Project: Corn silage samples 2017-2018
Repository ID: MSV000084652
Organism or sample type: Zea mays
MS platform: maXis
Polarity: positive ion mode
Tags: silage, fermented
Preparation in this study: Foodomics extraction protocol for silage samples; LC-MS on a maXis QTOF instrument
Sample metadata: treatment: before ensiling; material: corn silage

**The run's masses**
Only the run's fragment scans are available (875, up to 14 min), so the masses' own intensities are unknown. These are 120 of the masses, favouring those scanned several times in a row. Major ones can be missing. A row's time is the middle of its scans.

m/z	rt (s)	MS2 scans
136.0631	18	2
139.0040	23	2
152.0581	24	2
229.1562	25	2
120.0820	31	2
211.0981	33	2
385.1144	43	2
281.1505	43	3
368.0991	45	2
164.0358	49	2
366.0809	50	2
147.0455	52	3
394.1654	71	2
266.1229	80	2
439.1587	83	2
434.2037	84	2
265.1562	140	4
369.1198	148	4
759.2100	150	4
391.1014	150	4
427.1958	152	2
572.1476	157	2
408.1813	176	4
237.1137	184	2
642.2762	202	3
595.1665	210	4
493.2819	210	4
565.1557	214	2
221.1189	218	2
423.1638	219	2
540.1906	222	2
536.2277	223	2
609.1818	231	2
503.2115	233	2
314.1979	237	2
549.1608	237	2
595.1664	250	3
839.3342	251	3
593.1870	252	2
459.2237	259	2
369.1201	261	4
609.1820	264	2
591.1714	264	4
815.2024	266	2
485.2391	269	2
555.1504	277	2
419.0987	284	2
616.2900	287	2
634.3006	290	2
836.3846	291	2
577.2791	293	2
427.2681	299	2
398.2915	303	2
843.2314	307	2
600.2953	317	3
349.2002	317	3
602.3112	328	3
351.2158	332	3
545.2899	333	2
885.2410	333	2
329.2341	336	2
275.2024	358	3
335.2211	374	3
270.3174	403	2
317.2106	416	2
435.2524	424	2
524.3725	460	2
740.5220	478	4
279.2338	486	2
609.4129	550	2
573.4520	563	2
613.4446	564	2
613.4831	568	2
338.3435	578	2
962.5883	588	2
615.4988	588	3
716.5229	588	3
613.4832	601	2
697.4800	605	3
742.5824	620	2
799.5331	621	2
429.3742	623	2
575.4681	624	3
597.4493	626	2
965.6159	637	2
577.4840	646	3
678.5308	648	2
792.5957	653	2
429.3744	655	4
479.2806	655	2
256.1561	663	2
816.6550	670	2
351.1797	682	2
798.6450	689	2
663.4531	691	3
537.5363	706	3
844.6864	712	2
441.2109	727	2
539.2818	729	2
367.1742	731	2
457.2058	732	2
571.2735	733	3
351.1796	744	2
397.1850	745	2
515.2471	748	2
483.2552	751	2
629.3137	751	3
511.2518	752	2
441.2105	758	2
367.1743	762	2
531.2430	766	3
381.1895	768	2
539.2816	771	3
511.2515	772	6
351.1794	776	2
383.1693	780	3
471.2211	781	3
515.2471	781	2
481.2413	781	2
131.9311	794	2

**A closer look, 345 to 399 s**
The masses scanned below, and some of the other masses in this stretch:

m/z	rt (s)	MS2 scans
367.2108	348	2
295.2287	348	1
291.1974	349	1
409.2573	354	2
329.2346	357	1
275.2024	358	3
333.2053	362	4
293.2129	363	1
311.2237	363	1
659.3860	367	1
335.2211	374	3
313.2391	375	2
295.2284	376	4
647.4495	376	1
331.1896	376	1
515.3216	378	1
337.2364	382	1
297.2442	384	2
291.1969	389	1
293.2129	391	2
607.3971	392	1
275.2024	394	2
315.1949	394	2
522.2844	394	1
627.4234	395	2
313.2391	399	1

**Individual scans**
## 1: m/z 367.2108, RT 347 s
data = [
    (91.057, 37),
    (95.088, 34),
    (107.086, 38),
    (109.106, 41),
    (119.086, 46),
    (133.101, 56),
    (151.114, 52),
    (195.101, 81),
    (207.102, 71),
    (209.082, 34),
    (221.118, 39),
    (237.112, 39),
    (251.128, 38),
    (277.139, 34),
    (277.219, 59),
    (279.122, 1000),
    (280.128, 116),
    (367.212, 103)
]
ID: Tentative composition C18H32NaO6+. The call may need more than this one scan. Estimated probability 0.67.
Fragment ions:
- 367.212 = C18H32NaO6+ (precursor)
- 279.122 = C13H20NaO5+ (loss of C5H12O)
- 207.102 = C10H16NaO3+
- 195.101 = C9H16NaO3+
- 151.114 = C10H15O+
- 119.086 = C9H11+

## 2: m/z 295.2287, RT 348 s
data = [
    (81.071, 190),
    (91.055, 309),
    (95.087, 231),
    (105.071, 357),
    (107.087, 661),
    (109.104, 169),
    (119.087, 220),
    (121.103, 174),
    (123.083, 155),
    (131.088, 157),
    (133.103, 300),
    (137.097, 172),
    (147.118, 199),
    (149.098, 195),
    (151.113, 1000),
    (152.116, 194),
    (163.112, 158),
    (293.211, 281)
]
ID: Tentatively the lipid FA 18:3;O (C18H30O3, [M+H]+). Estimated probability 0.67.
Fragment ions:
- 163.112 = C11H15O+
- 151.113 = C10H15O+
- 149.098 = C10H13O+
- 147.118 = C11H15+
- 137.097 = C9H13O+
- 133.103 = C10H13+
- 131.088 = C10H11+
- 121.103 = C9H13+
- 119.087 = C9H11+
- 107.087 = C8H11+
- 105.071 = C8H9+
- 95.087 = C7H11+
- 91.055 = C7H7+
- 81.071 = C6H9+

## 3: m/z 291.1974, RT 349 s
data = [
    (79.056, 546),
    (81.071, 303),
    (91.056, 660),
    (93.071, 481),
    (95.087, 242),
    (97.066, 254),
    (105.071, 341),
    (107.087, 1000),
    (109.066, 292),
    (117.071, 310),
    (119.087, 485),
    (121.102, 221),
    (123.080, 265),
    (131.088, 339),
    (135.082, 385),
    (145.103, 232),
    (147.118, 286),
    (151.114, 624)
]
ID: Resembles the [M+H-H2O]+ spectrum of FA 18:3;O2 (m/z 293.2111); the precursor differs by -H2. That gives C18H27O3+. The link is tentative.
Fragment ions:
- 151.114 = C10H15O+
- 147.118 = C11H15+
- 145.103 = C11H13+
- 135.082 = C9H11O+
- 131.088 = C10H11+
- 121.102 = C9H13+
- 119.087 = C9H11+
- 117.071 = C9H9+
- 109.066 = C7H9O+
- 107.087 = C8H11+
- 105.071 = C8H9+
- 97.066 = C6H9O+
- 95.087 = C7H11+
- 93.071 = C7H9+
- 91.056 = C7H7+
- 81.071 = C6H9+
- 79.056 = C6H7+

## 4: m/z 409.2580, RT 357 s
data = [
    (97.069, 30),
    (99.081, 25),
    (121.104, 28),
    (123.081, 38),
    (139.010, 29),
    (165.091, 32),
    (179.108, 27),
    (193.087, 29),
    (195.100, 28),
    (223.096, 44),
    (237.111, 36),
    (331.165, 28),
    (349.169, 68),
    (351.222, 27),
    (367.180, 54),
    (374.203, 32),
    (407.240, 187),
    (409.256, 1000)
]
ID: Tentative composition C21H38NaO6+.

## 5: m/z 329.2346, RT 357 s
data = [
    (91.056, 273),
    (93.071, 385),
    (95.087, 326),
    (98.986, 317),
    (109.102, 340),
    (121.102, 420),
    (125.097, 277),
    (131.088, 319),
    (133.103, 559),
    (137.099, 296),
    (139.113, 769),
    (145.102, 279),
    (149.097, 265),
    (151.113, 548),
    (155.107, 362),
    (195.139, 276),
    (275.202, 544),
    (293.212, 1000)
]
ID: Ion formula C18H33O5+; adduct and structure open. Estimated probability 1.00.
Fragment ions:
- 293.212 = C18H29O3+ (loss of 2 H2O)
- 275.202 = C18H27O2+ (loss of 3 H2O)
- 195.139 = C12H19O2+
- 155.107 = C9H15O2+
- 151.113 = C10H15O+
- 149.097 = C10H13O+
- 145.102 = C11H13+
- 139.113 = C9H15O+
- 133.103 = C10H13+
- 131.088 = C10H11+
- 125.097 = C8H13O+
- 121.102 = C9H13+
- 109.102 = C8H13+
- 95.087 = C7H11+
- 93.071 = C7H9+
- 91.056 = C7H7+

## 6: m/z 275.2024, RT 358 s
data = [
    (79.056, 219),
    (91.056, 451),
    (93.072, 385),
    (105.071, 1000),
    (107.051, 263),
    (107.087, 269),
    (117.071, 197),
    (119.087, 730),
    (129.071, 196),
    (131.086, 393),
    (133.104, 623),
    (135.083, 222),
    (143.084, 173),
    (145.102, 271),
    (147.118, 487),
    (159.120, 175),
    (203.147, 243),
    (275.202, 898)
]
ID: Ion formula C18H27O2+; adduct and structure open. Estimated probability 1.00.
Fragment ions:
- 275.202 = C18H27O2+ (precursor)
- 203.147 = C14H19O+ (loss of C4H8O)
- 147.118 = C11H15+
- 145.102 = C11H13+
- 135.083 = C9H11O+
- 133.104 = C10H13+
- 131.086 = C10H11+
- 129.071 = C10H9+
- 119.087 = C9H11+
- 117.071 = C9H9+
- 107.087 = C8H11+
- 107.051 = C7H7O+
- 105.071 = C8H9+
- 93.072 = C7H9+
- 91.056 = C7H7+
- 79.056 = C6H7+

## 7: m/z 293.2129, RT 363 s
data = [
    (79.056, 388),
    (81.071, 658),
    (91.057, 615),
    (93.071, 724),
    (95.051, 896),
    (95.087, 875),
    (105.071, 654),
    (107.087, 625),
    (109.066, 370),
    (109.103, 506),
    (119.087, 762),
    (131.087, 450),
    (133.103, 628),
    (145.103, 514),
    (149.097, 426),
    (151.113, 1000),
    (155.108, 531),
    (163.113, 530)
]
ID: Ion formula C18H29O3+; adduct and structure open. Estimated probability 1.00.
Fragment ions:
- 163.113 = C11H15O+
- 155.108 = C9H15O2+
- 151.113 = C10H15O+
- 149.097 = C10H13O+
- 145.103 = C11H13+
- 133.103 = C10H13+
- 131.087 = C10H11+
- 119.087 = C9H11+
- 109.103 = C8H13+
- 109.066 = C7H9O+
- 107.087 = C8H11+
- 105.071 = C8H9+
- 95.087 = C7H11+
- 95.051 = C6H7O+
- 93.071 = C7H9+
- 81.071 = C6H9+
- 79.056 = C6H7+

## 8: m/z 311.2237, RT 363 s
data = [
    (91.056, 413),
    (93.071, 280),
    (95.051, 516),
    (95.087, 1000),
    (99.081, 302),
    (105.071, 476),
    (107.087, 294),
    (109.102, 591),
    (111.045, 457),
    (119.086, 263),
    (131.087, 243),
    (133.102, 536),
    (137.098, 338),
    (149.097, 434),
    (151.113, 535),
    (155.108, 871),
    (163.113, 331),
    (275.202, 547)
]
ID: Ion formula C18H31O4+; adduct and structure open. Estimated probability 1.00.
Fragment ions:
- 275.202 = C18H27O2+ (loss of 2 H2O)
- 163.113 = C11H15O+
- 155.108 = C9H15O2+
- 151.113 = C10H15O+
- 149.097 = C10H13O+
- 137.098 = C9H13O+
- 133.102 = C10H13+
- 131.087 = C10H11+
- 119.086 = C9H11+
- 111.045 = C6H7O2+
- 109.102 = C8H13+
- 107.087 = C8H11+
- 105.071 = C8H9+
- 99.081 = C6H11O+
- 95.087 = C7H11+
- 95.051 = C6H7O+
- 93.071 = C7H9+
- 91.056 = C7H7+

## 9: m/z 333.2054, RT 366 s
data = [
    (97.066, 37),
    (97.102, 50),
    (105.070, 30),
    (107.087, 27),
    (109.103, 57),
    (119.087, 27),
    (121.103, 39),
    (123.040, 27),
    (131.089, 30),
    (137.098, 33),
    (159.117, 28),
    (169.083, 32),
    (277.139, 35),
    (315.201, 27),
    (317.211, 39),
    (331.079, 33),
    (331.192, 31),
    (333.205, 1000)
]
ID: Ion formula C18H30NaO4+; adduct and structure open. This ion alone may not settle the call. Estimated probability 0.97.
Fragment ions:
- 333.205 = C18H30NaO4+ (precursor)
- 137.098 = C9H13O+
- 121.103 = C9H13+
- 119.087 = C9H11+
- 109.103 = C8H13+
- 107.087 = C8H11+
- 105.070 = C8H9+
- 97.102 = C7H13+
- 97.066 = C6H9O+

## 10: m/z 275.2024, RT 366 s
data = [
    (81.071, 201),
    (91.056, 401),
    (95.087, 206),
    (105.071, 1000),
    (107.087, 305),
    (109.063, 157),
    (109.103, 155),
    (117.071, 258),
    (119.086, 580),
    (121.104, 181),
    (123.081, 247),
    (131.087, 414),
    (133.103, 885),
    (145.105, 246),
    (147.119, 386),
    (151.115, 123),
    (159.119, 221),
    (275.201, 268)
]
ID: Ion formula C18H27O2+; adduct and structure open. Estimated probability 1.00.
Fragment ions:
- 275.201 = C18H27O2+ (precursor)
- 159.119 = C12H15+
- 151.115 = C10H15O+
- 147.119 = C11H15+
- 133.103 = C10H13+
- 131.087 = C10H11+
- 123.081 = C8H11O+
- 121.104 = C9H13+
- 119.086 = C9H11+
- 117.071 = C9H9+
- 109.103 = C8H13+
- 107.087 = C8H11+
- 105.071 = C8H9+
- 95.087 = C7H11+
- 91.056 = C7H7+
- 81.071 = C6H9+

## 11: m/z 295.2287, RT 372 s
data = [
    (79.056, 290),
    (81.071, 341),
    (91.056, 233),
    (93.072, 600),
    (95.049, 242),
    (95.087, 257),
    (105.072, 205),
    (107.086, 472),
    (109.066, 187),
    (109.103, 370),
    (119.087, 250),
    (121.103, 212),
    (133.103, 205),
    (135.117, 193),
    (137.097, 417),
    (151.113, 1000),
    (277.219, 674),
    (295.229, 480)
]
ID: Ion formula C18H31O3+; adduct and structure open. Estimated probability 1.00. Class: Fatty Acyls.
Fragment ions:
- 295.229 = C18H31O3+ (precursor)
- 277.219 = C18H29O2+ (loss of H2O)
- 151.113 = C10H15O+
- 137.097 = C9H13O+
- 135.117 = C10H15+
- 133.103 = C10H13+
- 121.103 = C9H13+
- 119.087 = C9H11+
- 109.103 = C8H13+
- 109.066 = C7H9O+
- 107.086 = C8H11+
- 105.072 = C8H9+
- 95.087 = C7H11+
- 95.049 = C6H7O+
- 93.072 = C7H9+
- 91.056 = C7H7+
- 81.071 = C6H9+
- 79.056 = C6H7+

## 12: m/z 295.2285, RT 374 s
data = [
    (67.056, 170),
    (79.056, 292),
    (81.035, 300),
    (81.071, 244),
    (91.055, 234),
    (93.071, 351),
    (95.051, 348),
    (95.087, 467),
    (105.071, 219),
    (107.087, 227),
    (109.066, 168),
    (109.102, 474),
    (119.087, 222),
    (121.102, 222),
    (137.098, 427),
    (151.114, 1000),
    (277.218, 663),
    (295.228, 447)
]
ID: Ion formula C18H31O3+; adduct and structure open. Estimated probability 1.00.
Fragment ions:
- 295.228 = C18H31O3+ (precursor)
- 277.218 = C18H29O2+ (loss of H2O)
- 151.114 = C10H15O+
- 137.098 = C9H13O+
- 121.102 = C9H13+
- 119.087 = C9H11+
- 109.102 = C8H13+
- 109.066 = C7H9O+
- 107.087 = C8H11+
- 105.071 = C8H9+
- 95.087 = C7H11+
- 95.051 = C6H7O+
- 93.071 = C7H9+
- 91.055 = C7H7+
- 81.071 = C6H9+
- 81.035 = C5H5O+
- 79.056 = C6H7+
- 67.056 = C5H7+

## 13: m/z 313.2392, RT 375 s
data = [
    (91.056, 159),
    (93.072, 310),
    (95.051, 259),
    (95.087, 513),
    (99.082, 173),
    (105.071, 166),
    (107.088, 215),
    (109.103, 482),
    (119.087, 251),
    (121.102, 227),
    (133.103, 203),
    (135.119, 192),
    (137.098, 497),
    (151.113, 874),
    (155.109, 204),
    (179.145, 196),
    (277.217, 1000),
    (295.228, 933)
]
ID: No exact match. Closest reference: FA 18:2;O3 ([M+H-H2O]+ 311.2217), shifted by +2.0157 (+H2). Ion formula C18H33O4+. The formula is firmer than the structure.
Fragment ions:
- 295.228 = C18H31O3+ (loss of H2O)
- 277.217 = C18H29O2+ (loss of 2 H2O)
- 179.145 = C12H19O+
- 151.113 = C10H15O+
- 137.098 = C9H13O+
- 135.119 = C10H15+
- 133.103 = C10H13+
- 121.102 = C9H13+
- 119.087 = C9H11+
- 109.103 = C8H13+
- 107.088 = C8H11+
- 105.071 = C8H9+
- 99.082 = C6H11O+
- 95.087 = C7H11+
- 95.051 = C6H7O+
- 93.072 = C7H9+
- 91.056 = C7H7+

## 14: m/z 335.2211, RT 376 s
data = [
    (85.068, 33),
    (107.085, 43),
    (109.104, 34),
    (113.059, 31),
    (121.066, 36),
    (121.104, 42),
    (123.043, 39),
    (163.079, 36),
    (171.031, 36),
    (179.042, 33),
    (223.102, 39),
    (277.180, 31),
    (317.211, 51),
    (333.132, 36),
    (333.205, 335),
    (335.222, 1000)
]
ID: Tentative composition C18H32NaO4+.

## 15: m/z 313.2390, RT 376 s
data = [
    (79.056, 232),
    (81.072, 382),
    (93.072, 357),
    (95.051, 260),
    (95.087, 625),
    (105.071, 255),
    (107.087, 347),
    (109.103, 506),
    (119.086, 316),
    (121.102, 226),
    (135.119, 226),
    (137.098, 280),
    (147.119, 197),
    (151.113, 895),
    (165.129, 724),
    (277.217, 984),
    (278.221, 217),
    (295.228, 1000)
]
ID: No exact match. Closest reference: FA 18:2;O3 ([M+H-H2O]+ 311.2217), shifted by +2.0157 (+H2). That gives C18H33O4+. Treat the relationship as a lead only.
Fragment ions:
- 295.228 = C18H31O3+ (loss of H2O)
- 277.217 = C18H29O2+ (loss of 2 H2O)
- 165.129 = C11H17O+
- 151.113 = C10H15O+
- 147.119 = C11H15+
- 137.098 = C9H13O+
- 135.119 = C10H15+
- 121.102 = C9H13+
- 119.086 = C9H11+
- 109.103 = C8H13+
- 107.087 = C8H11+
- 105.071 = C8H9+
- 95.087 = C7H11+
- 95.051 = C6H7O+
- 93.072 = C7H9+
- 81.072 = C6H9+
- 79.056 = C6H7+

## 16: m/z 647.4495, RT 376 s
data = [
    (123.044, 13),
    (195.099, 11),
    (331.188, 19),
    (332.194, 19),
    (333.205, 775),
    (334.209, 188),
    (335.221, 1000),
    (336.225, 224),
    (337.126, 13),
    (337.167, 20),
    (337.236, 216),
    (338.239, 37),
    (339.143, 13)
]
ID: Tentative composition C36H64NaO8+. Estimated probability 0.80.
Fragment ions:
- 337.236 = C18H34NaO4+
- 335.221 = C18H32NaO4+
- 333.205 = C18H30NaO4+

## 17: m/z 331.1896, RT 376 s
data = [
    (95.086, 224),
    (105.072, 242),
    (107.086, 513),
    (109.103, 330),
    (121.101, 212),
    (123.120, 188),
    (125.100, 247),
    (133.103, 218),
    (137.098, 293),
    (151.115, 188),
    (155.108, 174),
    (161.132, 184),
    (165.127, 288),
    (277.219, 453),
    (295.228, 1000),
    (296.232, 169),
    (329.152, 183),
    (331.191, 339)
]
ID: By mass alone: 133.103 C10H13+, 109.103 C8H13+, 105.072 C8H9+, 95.086 C7H11+. Formula: undetermined. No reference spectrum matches.

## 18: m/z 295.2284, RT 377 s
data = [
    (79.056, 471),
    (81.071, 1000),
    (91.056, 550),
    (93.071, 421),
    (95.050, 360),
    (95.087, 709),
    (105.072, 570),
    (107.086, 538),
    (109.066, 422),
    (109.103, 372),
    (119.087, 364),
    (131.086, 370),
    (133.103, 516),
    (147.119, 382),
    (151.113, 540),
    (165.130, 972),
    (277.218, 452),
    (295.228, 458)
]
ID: Ion formula C18H31O3+; adduct and structure open. Estimated probability 1.00.
Fragment ions:
- 295.228 = C18H31O3+ (precursor)
- 277.218 = C18H29O2+ (loss of H2O)
- 165.130 = C11H17O+
- 151.113 = C10H15O+
- 147.119 = C11H15+
- 133.103 = C10H13+
- 131.086 = C10H11+
- 119.087 = C9H11+
- 109.103 = C8H13+
- 109.066 = C7H9O+
- 107.086 = C8H11+
- 105.072 = C8H9+
- 95.087 = C7H11+
- 95.050 = C6H7O+
- 93.071 = C7H9+
- 91.056 = C7H7+
- 81.071 = C6H9+
- 79.056 = C6H7+

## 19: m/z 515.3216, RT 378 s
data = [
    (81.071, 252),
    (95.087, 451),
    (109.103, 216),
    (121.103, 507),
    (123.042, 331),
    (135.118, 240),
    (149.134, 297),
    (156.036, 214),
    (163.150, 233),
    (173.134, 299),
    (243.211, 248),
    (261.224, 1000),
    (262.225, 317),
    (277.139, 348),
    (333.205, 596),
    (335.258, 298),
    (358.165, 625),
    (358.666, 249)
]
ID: Neutral losses: C6H12O6 to 335.258. By mass alone: 163.150 C12H19+, 149.134 C11H17+, 135.118 C10H15+, 121.103 C9H13+, 109.103 C8H13+, 95.087 C7H11+, 81.071 C6H9+. Formula: undetermined. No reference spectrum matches.

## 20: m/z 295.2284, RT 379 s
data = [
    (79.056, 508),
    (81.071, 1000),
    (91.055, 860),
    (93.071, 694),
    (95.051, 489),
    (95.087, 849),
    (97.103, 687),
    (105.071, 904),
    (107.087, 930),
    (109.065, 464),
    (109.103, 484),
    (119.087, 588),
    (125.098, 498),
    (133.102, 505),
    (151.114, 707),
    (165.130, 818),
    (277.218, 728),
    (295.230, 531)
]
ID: Ion formula C18H31O3+; adduct and structure open. Estimated probability 1.00.
Fragment ions:
- 295.230 = C18H31O3+ (precursor)
- 277.218 = C18H29O2+ (loss of H2O)
- 165.130 = C11H17O+
- 151.114 = C10H15O+
- 133.102 = C10H13+
- 125.098 = C8H13O+
- 119.087 = C9H11+
- 109.103 = C8H13+
- 109.065 = C7H9O+
- 107.087 = C8H11+
- 105.071 = C8H9+
- 97.103 = C7H13+
- 95.087 = C7H11+
- 95.051 = C6H7O+
- 93.071 = C7H9+
- 91.055 = C7H7+
- 81.071 = C6H9+
- 79.056 = C6H7+

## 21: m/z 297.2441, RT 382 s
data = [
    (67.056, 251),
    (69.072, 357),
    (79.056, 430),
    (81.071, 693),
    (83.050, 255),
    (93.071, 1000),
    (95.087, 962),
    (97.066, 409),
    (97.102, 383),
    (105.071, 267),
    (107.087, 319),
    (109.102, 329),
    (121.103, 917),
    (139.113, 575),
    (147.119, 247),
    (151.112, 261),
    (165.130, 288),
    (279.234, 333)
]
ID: Ion formula C18H33O3+; adduct and structure open. Estimated probability 1.00.
Fragment ions:
- 279.234 = C18H31O2+ (loss of H2O)
- 165.130 = C11H17O+
- 151.112 = C10H15O+
- 147.119 = C11H15+
- 139.113 = C9H15O+
- 121.103 = C9H13+
- 109.102 = C8H13+
- 107.087 = C8H11+
- 105.071 = C8H9+
- 97.102 = C7H13+
- 97.066 = C6H9O+
- 95.087 = C7H11+
- 93.071 = C7H9+
- 83.050 = C5H7O+
- 81.071 = C6H9+
- 79.056 = C6H7+
- 69.072 = C5H9+
- 67.056 = C5H7+

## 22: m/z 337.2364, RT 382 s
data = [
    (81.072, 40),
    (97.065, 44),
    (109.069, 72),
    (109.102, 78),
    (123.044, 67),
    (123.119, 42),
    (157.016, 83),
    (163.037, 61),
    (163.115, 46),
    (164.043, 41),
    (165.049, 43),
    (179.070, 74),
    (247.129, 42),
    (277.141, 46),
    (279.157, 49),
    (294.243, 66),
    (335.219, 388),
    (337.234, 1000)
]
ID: By mass alone: 123.119 C9H15+, 81.072 C6H9+. Formula: undetermined. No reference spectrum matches.

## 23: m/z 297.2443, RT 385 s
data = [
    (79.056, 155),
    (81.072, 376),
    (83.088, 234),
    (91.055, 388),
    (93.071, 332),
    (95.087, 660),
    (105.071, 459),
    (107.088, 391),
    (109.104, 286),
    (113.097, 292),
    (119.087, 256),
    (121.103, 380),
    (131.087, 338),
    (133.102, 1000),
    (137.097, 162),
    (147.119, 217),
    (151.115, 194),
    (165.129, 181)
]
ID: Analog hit: FA 18:3;O2 | [M+H-H2O]+ | delta +4.0313 | +H4. That gives C18H33O3+. Most simply four more hydrogens, position undetermined. The scaffold is a hypothesis.
Fragment ions:
- 147.119 = C11H15+
- 137.097 = C9H13O+
- 133.102 = C10H13+
- 131.087 = C10H11+
- 121.103 = C9H13+
- 119.087 = C9H11+
- 113.097 = C7H13O+
- 107.088 = C8H11+
- 105.071 = C8H9+
- 95.087 = C7H11+
- 93.071 = C7H9+
- 91.055 = C7H7+
- 83.088 = C6H11+
- 81.072 = C6H9+
- 79.056 = C6H7+

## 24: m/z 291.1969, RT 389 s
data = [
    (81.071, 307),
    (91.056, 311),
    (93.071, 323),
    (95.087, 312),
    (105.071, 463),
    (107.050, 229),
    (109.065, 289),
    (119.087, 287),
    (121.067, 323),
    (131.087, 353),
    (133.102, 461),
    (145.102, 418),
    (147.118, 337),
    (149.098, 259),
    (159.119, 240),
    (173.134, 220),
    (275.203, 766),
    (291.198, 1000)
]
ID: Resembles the [M+H-H2O]+ spectrum of FA 18:4+1O (CCC=CCC1C(=O)C=CC1CCCCCCCC(=O)O, m/z 275.2006); the precursor differs by +O. That gives C18H27O3+. Probably an extra oxygen (hydroxylated or oxidized form); the site is not known. The scaffold is a hypothesis.
Fragment ions:
- 291.198 = C18H27O3+ (precursor)
- 173.134 = C13H17+
- 159.119 = C12H15+
- 149.098 = C10H13O+
- 147.118 = C11H15+
- 145.102 = C11H13+
- 133.102 = C10H13+
- 131.087 = C10H11+
- 121.067 = C8H9O+
- 119.087 = C9H11+
- 109.065 = C7H9O+
- 107.050 = C7H7O+
- 105.071 = C8H9+
- 95.087 = C7H11+
- 93.071 = C7H9+
- 91.056 = C7H7+
- 81.071 = C6H9+

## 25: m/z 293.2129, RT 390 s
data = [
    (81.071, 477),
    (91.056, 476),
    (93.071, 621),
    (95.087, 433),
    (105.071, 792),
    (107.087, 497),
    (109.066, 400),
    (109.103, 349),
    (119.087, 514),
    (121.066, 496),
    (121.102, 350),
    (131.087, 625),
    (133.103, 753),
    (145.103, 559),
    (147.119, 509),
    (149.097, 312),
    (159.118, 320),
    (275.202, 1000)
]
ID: C18H29O3+; most likely C18H28O3 as [M+H]+. No structure assigned. Estimated probability 0.82.
Fragment ions:
- 275.202 = C18H27O2+ (loss of H2O)
- 159.118 = C12H15+
- 149.097 = C10H13O+
- 147.119 = C11H15+
- 145.103 = C11H13+
- 133.103 = C10H13+
- 131.087 = C10H11+
- 121.102 = C9H13+
- 121.066 = C8H9O+
- 119.087 = C9H11+
- 109.103 = C8H13+
- 109.066 = C7H9O+
- 107.087 = C8H11+
- 105.071 = C8H9+
- 95.087 = C7H11+
- 93.071 = C7H9+
- 91.056 = C7H7+
- 81.071 = C6H9+
Possible structures for C18H28O3 [M+H]+ (probability):
- 10-OPDA, CCC=CCC1C=CC(=O)C1CCCCCCCC(=O)O (11%)
- 8-[3-oxo-2-[(E)-pent-2-enyl]cyclopenten-1-yl]octanoic acid, CCC=CCC1=C(CCCCCCCC(=O)O)CCC1=O (11%)
- something else (78%)

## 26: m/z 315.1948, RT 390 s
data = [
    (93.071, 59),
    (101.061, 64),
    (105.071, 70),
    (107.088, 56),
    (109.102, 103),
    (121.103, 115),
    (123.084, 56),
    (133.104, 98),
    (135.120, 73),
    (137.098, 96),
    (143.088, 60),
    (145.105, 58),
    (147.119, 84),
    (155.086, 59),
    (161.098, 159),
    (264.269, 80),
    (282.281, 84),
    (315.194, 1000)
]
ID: C18H28NaO3+; most likely C18H28O3 as [M+Na]+. No structure assigned. This ion alone may not settle the call. Estimated probability 0.78.
Fragment ions:
- 315.194 = C18H28NaO3+ (precursor)
- 161.098 = C11H13O+
- 147.119 = C11H15+
- 143.088 = C11H11+
- 137.098 = C9H13O+
- 135.120 = C10H15+
- 121.103 = C9H13+
- 109.102 = C8H13+
- 107.088 = C8H11+
- 105.071 = C8H9+
- 101.061 = C5H9O2+
- 93.071 = C7H9+

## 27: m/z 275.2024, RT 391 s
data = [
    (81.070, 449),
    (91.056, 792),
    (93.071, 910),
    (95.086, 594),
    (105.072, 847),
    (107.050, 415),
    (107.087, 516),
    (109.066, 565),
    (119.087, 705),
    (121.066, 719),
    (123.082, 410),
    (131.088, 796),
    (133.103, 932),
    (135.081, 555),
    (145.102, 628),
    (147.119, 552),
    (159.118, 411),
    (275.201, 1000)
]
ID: Ion formula C18H27O2+; adduct and structure open. Estimated probability 1.00.
Fragment ions:
- 275.201 = C18H27O2+ (precursor)
- 159.118 = C12H15+
- 147.119 = C11H15+
- 145.102 = C11H13+
- 135.081 = C9H11O+
- 133.103 = C10H13+
- 131.088 = C10H11+
- 123.082 = C8H11O+
- 121.066 = C8H9O+
- 119.087 = C9H11+
- 109.066 = C7H9O+
- 107.087 = C8H11+
- 107.050 = C7H7O+
- 105.072 = C8H9+
- 95.086 = C7H11+
- 93.071 = C7H9+
- 91.056 = C7H7+
- 81.070 = C6H9+

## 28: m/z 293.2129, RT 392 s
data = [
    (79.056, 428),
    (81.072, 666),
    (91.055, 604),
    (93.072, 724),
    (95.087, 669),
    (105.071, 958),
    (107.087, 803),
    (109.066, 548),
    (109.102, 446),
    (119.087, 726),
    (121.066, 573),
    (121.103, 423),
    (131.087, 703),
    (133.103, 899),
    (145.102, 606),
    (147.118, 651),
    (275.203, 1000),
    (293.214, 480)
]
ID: C18H29O3+; most likely C18H28O3 as [M+H]+. No structure assigned. Estimated probability 0.82.
Fragment ions:
- 293.214 = C18H29O3+ (precursor)
- 275.203 = C18H27O2+ (loss of H2O)
- 147.118 = C11H15+
- 145.102 = C11H13+
- 133.103 = C10H13+
- 131.087 = C10H11+
- 121.103 = C9H13+
- 121.066 = C8H9O+
- 119.087 = C9H11+
- 109.102 = C8H13+
- 109.066 = C7H9O+
- 107.087 = C8H11+
- 105.071 = C8H9+
- 95.087 = C7H11+
- 93.072 = C7H9+
- 91.055 = C7H7+
- 81.072 = C6H9+
- 79.056 = C6H7+
Possible structures for C18H28O3 [M+H]+ (probability):
- 10-OPDA, CCC=CCC1C=CC(=O)C1CCCCCCCC(=O)O (11%)
- 8-[3-oxo-2-[(E)-pent-2-enyl]cyclopenten-1-yl]octanoic acid, CCC=CCC1=C(CCCCCCCC(=O)O)CCC1=O (11%)
- something else (78%)

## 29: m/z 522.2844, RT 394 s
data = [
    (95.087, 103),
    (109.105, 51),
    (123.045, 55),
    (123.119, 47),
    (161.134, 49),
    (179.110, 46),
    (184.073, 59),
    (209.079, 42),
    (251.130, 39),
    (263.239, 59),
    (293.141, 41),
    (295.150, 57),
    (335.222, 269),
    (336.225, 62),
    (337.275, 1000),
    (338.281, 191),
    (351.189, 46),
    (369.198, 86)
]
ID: Tentative composition C24H45NO9P+. Estimated probability 0.56.
Fragment ions:
- 337.275 = C21H37O3+
- 335.222 = C20H31O4+
- 263.239 = C18H31O+
- 179.110 = C11H15O2+
- 161.134 = C12H17+
- 123.119 = C9H15+
- 123.045 = C7H7O2+
- 95.087 = C7H11+

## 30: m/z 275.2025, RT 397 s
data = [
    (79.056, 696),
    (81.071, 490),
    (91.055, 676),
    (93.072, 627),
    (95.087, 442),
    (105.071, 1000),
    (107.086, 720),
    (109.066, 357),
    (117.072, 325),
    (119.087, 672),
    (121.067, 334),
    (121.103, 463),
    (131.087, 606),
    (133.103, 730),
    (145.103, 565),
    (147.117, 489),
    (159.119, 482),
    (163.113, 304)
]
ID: Ion formula C18H27O2+; adduct and structure open. Estimated probability 1.00.
Fragment ions:
- 163.113 = C11H15O+
- 159.119 = C12H15+
- 147.117 = C11H15+
- 145.103 = C11H13+
- 133.103 = C10H13+
- 131.087 = C10H11+
- 121.103 = C9H13+
- 121.067 = C8H9O+
- 119.087 = C9H11+
- 117.072 = C9H9+
- 109.066 = C7H9O+
- 107.086 = C8H11+
- 105.071 = C8H9+
- 95.087 = C7H11+
- 93.072 = C7H9+
- 91.055 = C7H7+
- 81.071 = C6H9+
- 79.056 = C6H7+

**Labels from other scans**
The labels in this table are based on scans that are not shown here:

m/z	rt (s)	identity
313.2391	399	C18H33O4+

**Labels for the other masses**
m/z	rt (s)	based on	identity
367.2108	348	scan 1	tentatively C18H32NaO6+
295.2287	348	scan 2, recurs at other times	tentatively FA 18:3;O, C18H30O3 [M+H]+ (perhaps background, or a peak's tail)
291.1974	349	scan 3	C18H27O3+
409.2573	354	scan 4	tentatively C21H38NaO6+
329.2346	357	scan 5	C18H33O5+
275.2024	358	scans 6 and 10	C18H27O2+
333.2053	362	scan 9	probably C18H30NaO4+
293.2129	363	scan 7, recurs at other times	C18H29O3+ (perhaps background, or a peak's tail)
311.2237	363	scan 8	C18H31O4+
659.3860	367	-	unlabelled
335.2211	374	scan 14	tentatively C18H32NaO4+
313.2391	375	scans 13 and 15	C18H33O4+
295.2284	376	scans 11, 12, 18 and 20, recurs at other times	C18H31O3+ (perhaps background, or a peak's tail)
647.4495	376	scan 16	tentatively C36H64NaO8+
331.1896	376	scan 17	unlabelled
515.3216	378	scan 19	unlabelled
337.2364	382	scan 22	unlabelled
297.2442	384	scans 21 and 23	C18H33O3+
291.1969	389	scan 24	C18H27O3+
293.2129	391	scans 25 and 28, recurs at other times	probably C18H28O3 [M+H]+ (perhaps background, or a peak's tail)
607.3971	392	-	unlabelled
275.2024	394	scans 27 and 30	C18H27O2+
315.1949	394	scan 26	probably C18H28O3 [M+Na]+
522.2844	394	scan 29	tentatively C24H45NO9P+
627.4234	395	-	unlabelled